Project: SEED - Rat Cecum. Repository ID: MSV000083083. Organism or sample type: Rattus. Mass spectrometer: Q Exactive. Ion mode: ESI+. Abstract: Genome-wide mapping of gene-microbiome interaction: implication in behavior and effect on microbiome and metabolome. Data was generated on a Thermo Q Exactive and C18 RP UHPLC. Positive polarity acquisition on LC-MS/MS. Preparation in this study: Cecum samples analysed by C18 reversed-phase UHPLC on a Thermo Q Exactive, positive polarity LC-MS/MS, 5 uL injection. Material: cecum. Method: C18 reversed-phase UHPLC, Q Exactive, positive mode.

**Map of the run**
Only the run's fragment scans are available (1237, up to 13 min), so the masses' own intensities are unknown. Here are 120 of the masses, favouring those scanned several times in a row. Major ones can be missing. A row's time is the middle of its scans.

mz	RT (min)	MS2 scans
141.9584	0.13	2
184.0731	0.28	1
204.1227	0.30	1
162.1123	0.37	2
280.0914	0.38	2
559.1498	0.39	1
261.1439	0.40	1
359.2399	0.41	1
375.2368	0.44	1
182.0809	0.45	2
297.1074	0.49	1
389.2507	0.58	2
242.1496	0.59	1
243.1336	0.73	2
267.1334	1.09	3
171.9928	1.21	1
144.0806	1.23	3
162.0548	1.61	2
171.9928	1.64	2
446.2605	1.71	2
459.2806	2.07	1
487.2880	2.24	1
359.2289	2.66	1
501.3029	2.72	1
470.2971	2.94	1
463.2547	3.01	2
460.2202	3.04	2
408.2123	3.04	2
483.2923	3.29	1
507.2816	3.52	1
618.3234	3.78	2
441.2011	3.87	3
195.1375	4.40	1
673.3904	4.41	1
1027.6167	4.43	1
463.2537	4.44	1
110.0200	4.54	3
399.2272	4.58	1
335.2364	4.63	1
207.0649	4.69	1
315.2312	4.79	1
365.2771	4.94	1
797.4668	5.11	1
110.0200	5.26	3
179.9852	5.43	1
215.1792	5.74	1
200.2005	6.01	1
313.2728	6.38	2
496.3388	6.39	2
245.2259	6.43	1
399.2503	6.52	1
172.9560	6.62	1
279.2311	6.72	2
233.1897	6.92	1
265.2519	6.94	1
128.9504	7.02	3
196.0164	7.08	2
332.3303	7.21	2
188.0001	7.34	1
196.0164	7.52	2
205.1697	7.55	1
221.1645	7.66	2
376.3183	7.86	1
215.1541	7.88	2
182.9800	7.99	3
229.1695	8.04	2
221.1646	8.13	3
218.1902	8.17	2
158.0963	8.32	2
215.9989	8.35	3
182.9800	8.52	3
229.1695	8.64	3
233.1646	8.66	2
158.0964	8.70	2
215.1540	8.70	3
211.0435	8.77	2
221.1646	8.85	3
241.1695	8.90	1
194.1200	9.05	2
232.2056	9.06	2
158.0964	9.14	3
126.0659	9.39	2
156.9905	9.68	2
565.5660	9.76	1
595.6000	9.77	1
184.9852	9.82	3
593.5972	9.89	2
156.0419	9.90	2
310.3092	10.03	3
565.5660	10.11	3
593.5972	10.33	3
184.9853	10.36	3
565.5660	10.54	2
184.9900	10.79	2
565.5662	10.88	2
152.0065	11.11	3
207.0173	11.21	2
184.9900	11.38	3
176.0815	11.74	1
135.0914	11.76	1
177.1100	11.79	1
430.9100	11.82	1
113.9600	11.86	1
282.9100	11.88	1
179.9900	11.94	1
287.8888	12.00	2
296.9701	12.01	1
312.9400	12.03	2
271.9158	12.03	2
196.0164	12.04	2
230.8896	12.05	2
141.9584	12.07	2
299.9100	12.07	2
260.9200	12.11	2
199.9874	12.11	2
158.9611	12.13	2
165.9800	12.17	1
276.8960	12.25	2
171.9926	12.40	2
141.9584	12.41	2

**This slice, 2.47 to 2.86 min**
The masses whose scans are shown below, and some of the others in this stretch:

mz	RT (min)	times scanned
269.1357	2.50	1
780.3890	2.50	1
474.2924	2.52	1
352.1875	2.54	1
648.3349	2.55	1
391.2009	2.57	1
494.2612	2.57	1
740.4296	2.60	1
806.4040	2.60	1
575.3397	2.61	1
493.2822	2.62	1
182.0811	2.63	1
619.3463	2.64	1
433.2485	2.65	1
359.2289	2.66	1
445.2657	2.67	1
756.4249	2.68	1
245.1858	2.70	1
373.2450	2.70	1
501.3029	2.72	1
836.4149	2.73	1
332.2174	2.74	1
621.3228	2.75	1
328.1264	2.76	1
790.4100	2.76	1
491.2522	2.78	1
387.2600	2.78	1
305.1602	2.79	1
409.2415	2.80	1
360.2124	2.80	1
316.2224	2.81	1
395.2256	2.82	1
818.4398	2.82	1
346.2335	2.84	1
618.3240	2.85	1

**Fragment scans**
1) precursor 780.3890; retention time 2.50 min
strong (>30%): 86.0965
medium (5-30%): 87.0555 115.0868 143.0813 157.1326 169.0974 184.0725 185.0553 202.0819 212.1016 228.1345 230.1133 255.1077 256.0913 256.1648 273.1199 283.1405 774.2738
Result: Ion formula probably C34H54N9O12+. (p = 0.58).
Peaks: 86.0965: C5H12N+ | 87.0555: C3H7N2O+ | 115.0868: C5H11N2O+ | 143.0813: C6H11N2O2+ | 157.1326: C8H17N2O+ | 169.0974: C8H13N2O2+ | 185.0553: C7H9N2O4+ | 202.0819: C7H12N3O4+ | 228.1345: C10H18N3O3+ | 230.1133: C9H16N3O4+ | 256.1648: C12H22N3O3+

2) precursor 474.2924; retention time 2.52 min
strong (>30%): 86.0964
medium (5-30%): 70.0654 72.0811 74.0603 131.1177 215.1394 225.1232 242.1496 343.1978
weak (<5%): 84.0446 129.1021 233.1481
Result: C21H40N5O7+; most likely C21H39N5O7 as [M+H]+. No structure assigned. (p = 0.99).
Peaks: 70.0654: C4H8N+ | 72.0811: C4H10N+ | 74.0603: C3H8NO+ | 84.0446: C4H6NO+ | 86.0964: C5H12N+ | 129.1021: C6H13N2O+ | 131.1177: C6H15N2O+ | 215.1394: C10H19N2O3+ | 225.1232: C11H17N2O3+ | 242.1496: C11H20N3O3+ | 343.1978: C15H27N4O5+

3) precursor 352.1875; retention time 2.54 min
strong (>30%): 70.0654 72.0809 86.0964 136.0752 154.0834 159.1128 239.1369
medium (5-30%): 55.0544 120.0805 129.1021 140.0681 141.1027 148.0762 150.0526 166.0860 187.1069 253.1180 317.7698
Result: The ion is C17H26N3O5+. (p = 0.92).
Peaks: 55.0544: C4H7+ | 70.0654: C4H8N+ | 72.0809: C4H10N+ | 86.0964: C5H12N+ | 120.0805: C8H10N+ | 129.1021: C6H13N2O+ | 136.0752: C8H10NO+ | 141.1027: C7H13N2O+ | 148.0762: C9H10NO+ | 159.1128: C7H15N2O2+ | 166.0860: C9H12NO2+ | 187.1069: C8H15N2O3+ | 253.1180: C12H17N2O4+ (C5H9NO lost)

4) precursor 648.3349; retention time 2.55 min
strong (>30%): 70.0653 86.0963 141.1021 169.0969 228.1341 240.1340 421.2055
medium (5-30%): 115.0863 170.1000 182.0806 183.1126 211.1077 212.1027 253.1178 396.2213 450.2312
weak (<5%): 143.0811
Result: C30H46N7O9+; most likely C30H45N7O9 as [M+H]+. No structure assigned. (p = 0.90).
Possible structures for C30H45N7O9 [M+H]+ (probability): 15% CC(C)CC(N)C(=O)NC(CC(N)=O)C(=O)N1CCCC1C(=O)NC(C)C(=O)NC(C)C(=O)NC(Cc1ccc(O)cc1)C(=O)O (in silico) | 85% other
Peaks: 70.0653: C4H8N+ | 86.0963: C5H12N+ | 115.0863: C5H11N2O+ | 141.1021: C7H13N2O+ | 143.0811: C6H11N2O2+ | 169.0969: C8H13N2O2+ | 182.0806: C9H12NO3+ | 183.1126: C9H15N2O2+ | 211.1077: C10H15N2O3+ | 212.1027: C9H14N3O3+ | 228.1341: C10H18N3O3+ | 240.1340: C11H18N3O3+ | 253.1178: C12H17N2O4+ | 396.2213: C17H34NO9+ | 450.2312: C16H32N7O8+

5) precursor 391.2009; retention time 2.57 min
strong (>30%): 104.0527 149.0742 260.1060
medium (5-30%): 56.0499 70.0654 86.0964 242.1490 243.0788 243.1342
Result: C16H31N4O5S+; most likely C16H30N4O5S as [M+H]+. No structure assigned. (p = 0.99).
Peaks: 56.0499: C3H6N+ | 70.0654: C4H8N+ | 86.0964: C5H12N+ | 104.0527: C4H10NS+ | 149.0742: C5H13N2OS+ | 242.1490: C11H20N3O3+ | 243.0788: C10H15N2O3S+ | 243.1342: C11H19N2O4+ | 260.1060: C10H18N3O3S+

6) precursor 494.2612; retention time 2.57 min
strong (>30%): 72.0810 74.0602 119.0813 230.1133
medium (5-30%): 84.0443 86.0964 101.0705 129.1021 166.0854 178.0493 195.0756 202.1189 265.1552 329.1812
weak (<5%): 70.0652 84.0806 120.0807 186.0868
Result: Small ions: 129.1021 C6H13N2O+, 119.0813 C4H11N2O2+, 101.0705 C4H9N2O+, 86.0964 C5H12N+, 84.0443 C4H6NO+, 74.0602 C3H8NO+, 72.0810 C4H10N+. No formula scored well. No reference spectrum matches.

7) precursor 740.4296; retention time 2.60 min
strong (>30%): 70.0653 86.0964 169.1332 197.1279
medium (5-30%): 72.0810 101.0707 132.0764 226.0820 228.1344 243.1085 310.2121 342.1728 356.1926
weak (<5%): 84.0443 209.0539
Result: C33H58N9O10+; most likely C33H57N9O10 as [M+H]+. No structure assigned. (p = 0.95).
Peaks: 70.0653: C4H8N+ | 72.0810: C4H10N+ | 84.0443: C4H6NO+ | 86.0964: C5H12N+ | 101.0707: C4H9N2O+ | 132.0764: C4H10N3O2+ | 169.1332: C9H17N2O+ | 197.1279: C10H17N2O2+ | 226.0820: C9H12N3O4+ | 228.1344: C10H18N3O3+ | 243.1085: C9H15N4O4+ | 310.2121: C16H28N3O3+ | 342.1728: C9H24N7O7+

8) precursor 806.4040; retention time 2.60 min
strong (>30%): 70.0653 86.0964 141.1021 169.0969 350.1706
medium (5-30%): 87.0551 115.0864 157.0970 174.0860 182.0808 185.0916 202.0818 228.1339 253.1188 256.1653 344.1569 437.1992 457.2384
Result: Ion formula probably C36H56N9O12+. (p = 0.59).
Peaks: 70.0653: C4H8N+ | 86.0964: C5H12N+ | 87.0551: C3H7N2O+ | 115.0864: C5H11N2O+ | 141.1021: C7H13N2O+ | 157.0970: C7H13N2O2+ | 169.0969: C8H13N2O2+ | 182.0808: C9H12NO3+ | 185.0916: C8H13N2O3+ | 202.0818: C7H12N3O4+ | 228.1339: C10H18N3O3+ | 256.1653: C12H22N3O3+

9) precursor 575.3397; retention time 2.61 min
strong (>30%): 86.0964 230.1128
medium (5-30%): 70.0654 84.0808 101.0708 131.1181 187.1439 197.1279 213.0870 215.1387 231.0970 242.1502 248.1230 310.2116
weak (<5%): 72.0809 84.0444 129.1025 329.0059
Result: C25H47N6O9+; most likely C25H46N6O9 as [M+H]+. No structure assigned. (p = 0.78).
Possible structures for C25H46N6O9 [M+H]+ (probability): 5% CCC(C)C(N)C(=O)NC(C(=O)NC(CC(C)C)C(=O)NC(C(=O)NC(CCC(N)=O)C(=O)O)C(C)O)C(C)O | 5% CC(C)CC(N)C(=O)NC(C(=O)NC(CC(C)C)C(=O)NC(CCC(N)=O)C(=O)NC(C(=O)O)C(C)O)C(C)O (in silico) | 90% other
Peaks: 70.0654: C4H8N+ | 72.0809: C4H10N+ | 84.0444: C4H6NO+ | 84.0808: C5H10N+ | 86.0964: C5H12N+ | 101.0708: C4H9N2O+ | 129.1025: C6H13N2O+ | 131.1181: C6H15N2O+ | 187.1439: C9H19N2O2+ | 197.1279: C10H17N2O2+ | 213.0870: C9H13N2O4+ | 215.1387: C10H19N2O3+ | 230.1128: C9H16N3O4+ | 231.0970: C9H15N2O5+ | 242.1502: C11H20N3O3+ | 248.1230: C9H18N3O5+ | 310.2116: C16H28N3O3+

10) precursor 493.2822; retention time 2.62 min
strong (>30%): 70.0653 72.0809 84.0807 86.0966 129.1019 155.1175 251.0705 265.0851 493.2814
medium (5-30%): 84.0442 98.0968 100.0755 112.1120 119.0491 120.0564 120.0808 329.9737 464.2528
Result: Ion formula probably C28H37N4O4+. (p = 0.50).
Possible structures for C28H36N4O4 [M+H]+ (probability): 21% O=C1C2c3cc(ccc3OC2c2ccc(O)cc2)C2CC(O)=NCCCN1CCCCNCCCN2 | 79% other
Peaks: 70.0653: C4H8N+ | 72.0809: C4H10N+ | 84.0442: C4H6NO+ | 84.0807: C5H10N+ | 86.0966: C5H12N+ | 98.0968: C6H12N+ | 100.0755: C5H10NO+ | 112.1120: C7H14N+ | 119.0491: C8H7O+ | 120.0808: C8H10N+ | 129.1019: C6H13N2O+ | 155.1175: C8H15N2O+ | 251.0705: C16H11O3+ | 265.0851: C17H13O3+ | 464.2528: C27H34N3O4+ (CH3N lost) | 493.2814: C28H37N4O4+ (precursor)

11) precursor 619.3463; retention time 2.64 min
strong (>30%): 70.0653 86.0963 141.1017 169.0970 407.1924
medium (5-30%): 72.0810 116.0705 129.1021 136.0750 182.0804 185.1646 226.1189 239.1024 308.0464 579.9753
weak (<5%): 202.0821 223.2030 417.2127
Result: Small ions: 169.0970 C8H13N2O2+, 129.1021 C6H13N2O+, 116.0705 C5H10NO2+, 86.0963 C5H12N+, 72.0810 C4H10N+, 70.0653 C4H8N+. No formula scored well. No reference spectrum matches.

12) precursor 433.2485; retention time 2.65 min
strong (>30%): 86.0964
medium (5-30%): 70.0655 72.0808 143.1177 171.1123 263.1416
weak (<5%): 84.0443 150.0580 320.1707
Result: C19H37N4O5S+; most likely C19H36N4O5S as [M+H]+. No structure assigned. (p = 0.97). Class: Polypeptides.
Peaks: 70.0655: C4H8N+ | 72.0808: C4H10N+ | 84.0443: C4H6NO+ | 86.0964: C5H12N+ | 143.1177: C7H15N2O+ | 150.0580: C5H12NO2S+ | 171.1123: C8H15N2O2+ | 263.1416: C11H23N2O3S+

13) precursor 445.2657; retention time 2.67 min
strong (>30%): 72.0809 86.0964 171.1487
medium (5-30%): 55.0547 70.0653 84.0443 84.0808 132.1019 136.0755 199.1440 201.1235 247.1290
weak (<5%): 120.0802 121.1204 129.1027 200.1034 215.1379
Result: C20H37N4O7+; most likely C20H36N4O7 as [M+H]+. No structure assigned. (p = 0.99).
Possible structures for C20H36N4O7 [M+H]+ (probability): 9% CCC(C)C(NC(=O)C(CC(=O)O)NC(=O)C(NC(=O)C(N)C(C)C)C(C)C)C(=O)O (in silico) | 6% CCC(C)C(NC(=O)C(NC(=O)C(N)C(C)C)C(C)C)C(=O)NC(CC(=O)O)C(=O)O | 5% CC(C)CC(NC(=O)C(CC(=O)O)NC(=O)C(NC(=O)C(N)C(C)C)C(C)C)C(=O)O (in silico) | 80% other
Peaks: 55.0547: C4H7+ | 70.0653: C4H8N+ | 72.0809: C4H10N+ | 84.0443: C4H6NO+ | 84.0808: C5H10N+ | 86.0964: C5H12N+ | 120.0802: C8H10N+ | 129.1027: C6H13N2O+ | 132.1019: C6H14NO2+ | 136.0755: C8H10NO+ | 171.1487: C9H19N2O+ | 199.1440: C10H19N2O2+ | 200.1034: C8H14N3O3+ | 201.1235: C9H17N2O3+ | 215.1379: C10H19N2O3+ | 247.1290: C10H19N2O5+

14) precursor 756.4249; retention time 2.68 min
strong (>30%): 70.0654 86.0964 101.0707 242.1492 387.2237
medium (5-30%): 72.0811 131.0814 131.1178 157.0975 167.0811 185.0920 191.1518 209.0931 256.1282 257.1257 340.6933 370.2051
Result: Ion formula probably C33H58N9O11+. (p = 0.89). Class: Polypeptides.
Peaks: 70.0654: C4H8N+ | 72.0811: C4H10N+ | 86.0964: C5H12N+ | 101.0707: C4H9N2O+ | 131.0814: C5H11N2O2+ | 131.1178: C6H15N2O+ | 157.0975: C7H13N2O2+ | 167.0811: C8H11N2O2+ | 185.0920: C8H13N2O3+ | 242.1492: C11H20N3O3+ | 256.1282: C11H18N3O4+ | 257.1257: C11H13N8+

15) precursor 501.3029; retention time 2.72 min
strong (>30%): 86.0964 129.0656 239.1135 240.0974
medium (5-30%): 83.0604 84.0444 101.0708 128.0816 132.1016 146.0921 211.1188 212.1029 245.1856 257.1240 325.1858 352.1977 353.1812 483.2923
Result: C22H41N6O7+; most likely C22H40N6O7 as [M+H]+. No structure assigned. (p = 0.96).
Peaks: 83.0604: C4H7N2+ | 84.0444: C4H6NO+ | 86.0964: C5H12N+ | 101.0708: C4H9N2O+ | 128.0816: C5H10N3O+ | 129.0656: C5H9N2O2+ | 132.1016: C6H14NO2+ | 146.0921: C5H12N3O2+ | 211.1188: C9H15N4O2+ | 212.1029: C9H14N3O3+ | 239.1135: C10H15N4O3+ | 240.0974: C10H14N3O4+ | 245.1856: C12H25N2O3+ | 257.1240: C10H17N4O4+ | 325.1858: C15H25N4O4+ | 352.1977: C16H26N5O4+ | 353.1812: C16H25N4O5+ | 483.2923: C22H39N6O6+ (H2O lost)

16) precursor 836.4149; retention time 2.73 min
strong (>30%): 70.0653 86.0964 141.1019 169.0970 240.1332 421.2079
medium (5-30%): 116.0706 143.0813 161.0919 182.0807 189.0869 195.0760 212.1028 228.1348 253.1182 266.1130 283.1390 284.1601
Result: C37H58N9O13+; most likely C37H57N9O13 as [M+H]+. No structure assigned. (p = 0.89).
Possible structures for C37H57N9O13 [M+H]+ (probability): 17% CC(C)CC(NC(=O)C(NC(=O)C(N)CO)C(C)O)C(=O)NC(CC(N)=O)C(=O)N1CCCC1C(=O)NC(C)C(=O)NC(C)C(=O)NC(Cc1ccc(O)cc1)C(=O)O (in silico) | 83% other
Peaks: 70.0653: C4H8N+ | 86.0964: C5H12N+ | 116.0706: C5H10NO2+ | 141.1019: C7H13N2O+ | 143.0813: C6H11N2O2+ | 161.0919: C6H13N2O3+ | 169.0970: C8H13N2O2+ | 182.0807: C9H12NO3+ | 189.0869: C7H13N2O4+ | 195.0760: C9H11N2O3+ | 212.1028: C9H14N3O3+ | 228.1348: C10H18N3O3+ | 240.1332: C11H18N3O3+ | 253.1182: C12H17N2O4+ | 266.1130: C12H16N3O4+ | 284.1601: C13H22N3O4+

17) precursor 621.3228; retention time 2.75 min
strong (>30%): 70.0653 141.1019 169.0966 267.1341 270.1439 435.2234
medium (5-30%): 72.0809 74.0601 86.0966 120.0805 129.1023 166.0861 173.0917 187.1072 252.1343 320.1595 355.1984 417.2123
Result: C29H45N6O9+; most likely C29H44N6O9 as [M+H]+. No structure assigned. (p = 0.93).
Possible structures for C29H44N6O9 [M+H]+ (probability): 12% CC(NC(=O)C1CCCN1C(=O)C(CO)NC(=O)C(N)C(C)C)C(=O)NC(C(=O)NC(Cc1ccccc1)C(=O)O)C(C)O (in silico) | 88% other
Peaks: 70.0653: C4H8N+ | 72.0809: C4H10N+ | 74.0601: C3H8NO+ | 86.0966: C5H12N+ | 120.0805: C8H10N+ | 129.1023: C6H13N2O+ | 141.1019: C7H13N2O+ | 166.0861: C9H12NO2+ | 169.0966: C8H13N2O2+ | 173.0917: C7H13N2O3+ | 187.1072: C8H15N2O3+ | 252.1343: C12H18N3O3+ | 270.1439: C12H20N3O4+ | 320.1595: C16H22N3O4+ | 435.2234: C21H31N4O6+

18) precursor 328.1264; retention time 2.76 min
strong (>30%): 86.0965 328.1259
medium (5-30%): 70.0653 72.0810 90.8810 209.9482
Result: Tentatively COC(=O)C(Cc1c[nH]c2ccccc12)NC(=O)C(N)CO or a related isomer (C15H19N3O4, [M+Na]+). Another ion of the same compound would help confirm this. (p = 0.69).
Peaks: 70.0653: C4H8N+ | 72.0810: C4H10N+ | 86.0965: C5H12N+ | 328.1259: C15H19N3NaO4+ (precursor)

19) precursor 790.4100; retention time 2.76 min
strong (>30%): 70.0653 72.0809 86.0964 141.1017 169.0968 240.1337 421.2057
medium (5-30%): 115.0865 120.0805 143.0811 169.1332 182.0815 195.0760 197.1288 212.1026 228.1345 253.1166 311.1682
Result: Ion formula probably C36H56N9O11+. (p = 0.69).
Peaks: 70.0653: C4H8N+ | 72.0809: C4H10N+ | 86.0964: C5H12N+ | 115.0865: C5H11N2O+ | 120.0805: C8H10N+ | 141.1017: C7H13N2O+ | 143.0811: C6H11N2O2+ | 169.0968: C8H13N2O2+ | 169.1332: C9H17N2O+ | 182.0815: C9H12NO3+ | 195.0760: C9H11N2O3+ | 197.1288: C10H17N2O2+ | 212.1026: C9H14N3O3+ | 228.1345: C10H18N3O3+ | 240.1337: C11H18N3O3+ | 253.1166: C10H15N5O3+• | 421.2057: C19H33O10+

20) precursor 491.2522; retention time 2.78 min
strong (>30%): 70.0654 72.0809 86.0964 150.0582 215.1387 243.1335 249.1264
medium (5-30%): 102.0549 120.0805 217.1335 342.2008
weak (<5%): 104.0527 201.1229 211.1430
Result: C21H39N4O7S+; most likely C21H38N4O7S as [M+H]+. No structure assigned. (p = 1.00).
Possible structures for C21H38N4O7S [M+H]+ (probability): 15% CSCCC(NC(=O)C(NC(=O)C(CCC(=O)O)NC(=O)C(N)CC(C)C)C(C)C)C(=O)O (in silico) | 3% CCC(C)C(N)C(=O)NC(CCC(=O)O)C(=O)NC(C(=O)NC(CCSC)C(=O)O)C(C)C (in silico) | 82% other
Peaks: 70.0654: C4H8N+ | 72.0809: C4H10N+ | 86.0964: C5H12N+ | 102.0549: C4H8NO2+ | 104.0527: C4H10NS+ | 120.0805: C8H10N+ | 150.0582: C5H12NO2S+ | 201.1229: C9H17N2O3+ | 211.1430: C11H19N2O2+ | 215.1387: C10H19N2O3+ | 217.1335: C13H17N2O+ | 243.1335: C11H19N2O4+

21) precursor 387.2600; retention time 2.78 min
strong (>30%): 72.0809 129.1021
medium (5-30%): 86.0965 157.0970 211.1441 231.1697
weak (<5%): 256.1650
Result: C18H35N4O5+; most likely C18H34N4O5 as [M+H]+. No structure assigned. (p = 0.99). Class: Polypeptides.
Possible structures for C18H34N4O5 [M+H]+ (probability): 8% CCC(C)C(NC(=O)C(NC(=O)C(NC(=O)CN)C(C)C)C(C)C)C(=O)O (in silico) | 3% CC(C)CC(NC(=O)C(NC(=O)C(NC(=O)CN)C(C)C)C(C)C)C(=O)O (in silico) | 89% other
Peaks: 72.0809: C4H10N+ | 86.0965: C5H12N+ | 129.1021: C6H13N2O+ | 157.0970: C7H13N2O2+ | 211.1441: C11H19N2O2+ | 231.1697: C11H23N2O3+ | 256.1650: C12H22N3O3+

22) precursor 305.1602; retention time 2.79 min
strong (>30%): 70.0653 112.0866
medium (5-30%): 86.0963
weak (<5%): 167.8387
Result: Ion formula probably C15H21N4O3+. (p = 0.54).
Possible structures for C15H20N4O3 [M+H]+ (probability): 13% COc1cc(C=CC(=O)NC2CCCN2C(=N)N)ccc1O (in silico) | 87% other
Peaks: 70.0653: C4H8N+ | 86.0963: C5H12N+ | 112.0866: C5H10N3+

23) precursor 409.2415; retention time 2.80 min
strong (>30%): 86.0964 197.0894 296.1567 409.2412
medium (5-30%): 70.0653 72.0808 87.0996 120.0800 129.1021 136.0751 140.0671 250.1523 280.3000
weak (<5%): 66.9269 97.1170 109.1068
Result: Elutes with scan 21, and the two masses fit one molecule, C18H34N4O5, as [M+H]+ there and [M+Na]+ here. So this ion is probably C18H34N4NaO5+.
Peaks: 70.0653: C4H8N+ | 72.0808: C4H10N+ | 86.0964: C5H12N+ | 120.0800: C8H10N+ | 129.1021: C6H13N2O+ | 136.0751: C8H10NO+ | 197.0894: C7H14N2NaO3+ | 250.1523: C11H21N3NaO2+ | 296.1567: C12H23N3NaO4+ | 409.2412: C18H34N4NaO5+ (precursor)

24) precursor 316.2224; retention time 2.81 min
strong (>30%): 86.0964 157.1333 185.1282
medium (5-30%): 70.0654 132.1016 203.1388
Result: C15H30N3O4+; most likely C15H29N3O4 as [M+H]+. No structure assigned. (p = 0.98).
Possible structures for C15H29N3O4 [M+H]+ (probability): 8% Ala-Ile-Ile, CCC(C)C(NC(=O)C(NC(=O)C(C)N)C(C)CC)C(=O)O | 6% Ala-Ile-Leu, CCC(C)C(NC(=O)C(C)N)C(=O)NC(CC(C)C)C(=O)O | 5% Ala-Leu-Ile, CCC(C)C(NC(=O)C(CC(C)C)NC(=O)C(C)N)C(=O)O | 3% Ala-Leu-Leu, CC(C)CC(NC(=O)C(CC(C)C)NC(=O)C(C)N)C(=O)O | 78% other
Peaks: 70.0654: C4H8N+ | 86.0964: C5H12N+ | 132.1016: C6H14NO2+ | 157.1333: C8H17N2O+ | 185.1282: C9H17N2O2+ | 203.1388: C9H19N2O3+

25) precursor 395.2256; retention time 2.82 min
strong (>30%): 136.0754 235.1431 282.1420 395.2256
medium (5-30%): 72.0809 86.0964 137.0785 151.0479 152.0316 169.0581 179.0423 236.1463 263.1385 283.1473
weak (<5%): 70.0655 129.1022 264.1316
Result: C17H32N4NaO5+; most likely C17H32N4O5 as [M+Na]+. No structure assigned. (p = 0.87).
Peaks: 70.0655: C4H8N+ | 72.0809: C4H10N+ | 86.0964: C5H12N+ | 129.1022: C6H13N2O+ | 136.0754: C8H10NO+ | 151.0479: C5H8N2NaO2+ | 152.0316: C5H7NNaO3+ | 169.0581: C5H10N2NaO3+ | 179.0423: C6H8N2NaO3+ | 235.1431: C13H19N2O2+ | 263.1385: C14H19N2O3+ | 264.1316: C11H19N3NaO3+ | 282.1420: C11H21N3NaO4+ | 395.2256: C17H32N4NaO5+ (precursor)

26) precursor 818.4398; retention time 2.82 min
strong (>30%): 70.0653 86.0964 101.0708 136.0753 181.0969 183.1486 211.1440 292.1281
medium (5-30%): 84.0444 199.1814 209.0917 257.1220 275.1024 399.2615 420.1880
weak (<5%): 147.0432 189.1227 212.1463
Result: Ion formula probably C38H60N9O11+. (p = 0.55).
Peaks: 70.0653: C4H8N+ | 84.0444: C4H6NO+ | 86.0964: C5H12N+ | 101.0708: C4H9N2O+ | 136.0753: C8H10NO+ | 147.0432: C9H7O2+ | 181.0969: C9H13N2O2+ | 183.1486: C10H19N2O+ | 189.1227: C8H17N2O3+ | 209.0917: C10H13N2O3+ | 211.1440: C11H19N2O2+ | 257.1220: C9H21O8+ | 275.1024: C14H15N2O4+ | 292.1281: C14H18N3O4+ | 399.2615: C20H31N8O+

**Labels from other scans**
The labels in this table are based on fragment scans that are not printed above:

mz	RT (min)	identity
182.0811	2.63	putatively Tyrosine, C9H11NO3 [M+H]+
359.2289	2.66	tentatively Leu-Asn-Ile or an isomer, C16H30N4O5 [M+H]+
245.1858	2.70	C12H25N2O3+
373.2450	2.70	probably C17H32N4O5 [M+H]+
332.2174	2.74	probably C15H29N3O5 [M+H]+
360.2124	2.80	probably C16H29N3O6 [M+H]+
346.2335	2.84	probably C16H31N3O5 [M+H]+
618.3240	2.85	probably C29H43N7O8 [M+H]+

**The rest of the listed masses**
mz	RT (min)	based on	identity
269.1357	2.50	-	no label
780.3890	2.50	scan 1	tentatively C34H54N9O12+
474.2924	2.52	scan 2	probably C21H39N5O7 [M+H]+
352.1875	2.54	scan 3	C17H26N3O5+
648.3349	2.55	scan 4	probably C30H45N7O9 [M+H]+
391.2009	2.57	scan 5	probably C16H30N4O5S [M+H]+
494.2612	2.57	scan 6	no label
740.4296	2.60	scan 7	probably C33H57N9O10 [M+H]+
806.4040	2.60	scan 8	tentatively C36H56N9O12+
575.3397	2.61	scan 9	probably C25H46N6O9 [M+H]+
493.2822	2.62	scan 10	tentatively C28H37N4O4+
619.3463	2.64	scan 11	no label
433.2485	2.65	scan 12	probably C19H36N4O5S [M+H]+
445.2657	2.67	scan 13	probably C20H36N4O7 [M+H]+
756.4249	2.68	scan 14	tentatively C33H58N9O11+
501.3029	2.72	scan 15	probably C22H40N6O7 [M+H]+
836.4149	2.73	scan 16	probably C37H57N9O13 [M+H]+
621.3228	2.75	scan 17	probably C29H44N6O9 [M+H]+
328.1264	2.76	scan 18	tentatively COC(=O)C(Cc1c[nH]c2ccccc12)NC(=O)C(N)CO or an isomer, C15H19N3O4 [M+Na]+
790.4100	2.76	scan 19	tentatively C36H56N9O11+
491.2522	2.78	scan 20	probably C21H38N4O7S [M+H]+
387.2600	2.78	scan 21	probably C18H34N4O5 [M+H]+
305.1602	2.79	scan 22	tentatively C15H21N4O3+
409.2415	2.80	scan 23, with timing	probably [M+Na]+ of the molecule that gives 387.2600 (C18H34N4O5)
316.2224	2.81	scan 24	probably C15H29N3O4 [M+H]+
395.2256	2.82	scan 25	probably C17H32N4O5 [M+Na]+
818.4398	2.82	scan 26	tentatively C38H60N9O11+

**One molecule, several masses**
- At 2.78 min, 2 masses probably come from one molecule, C18H34N4O5: 387.2600 [M+H]+ and 409.2415 [M+Na]+.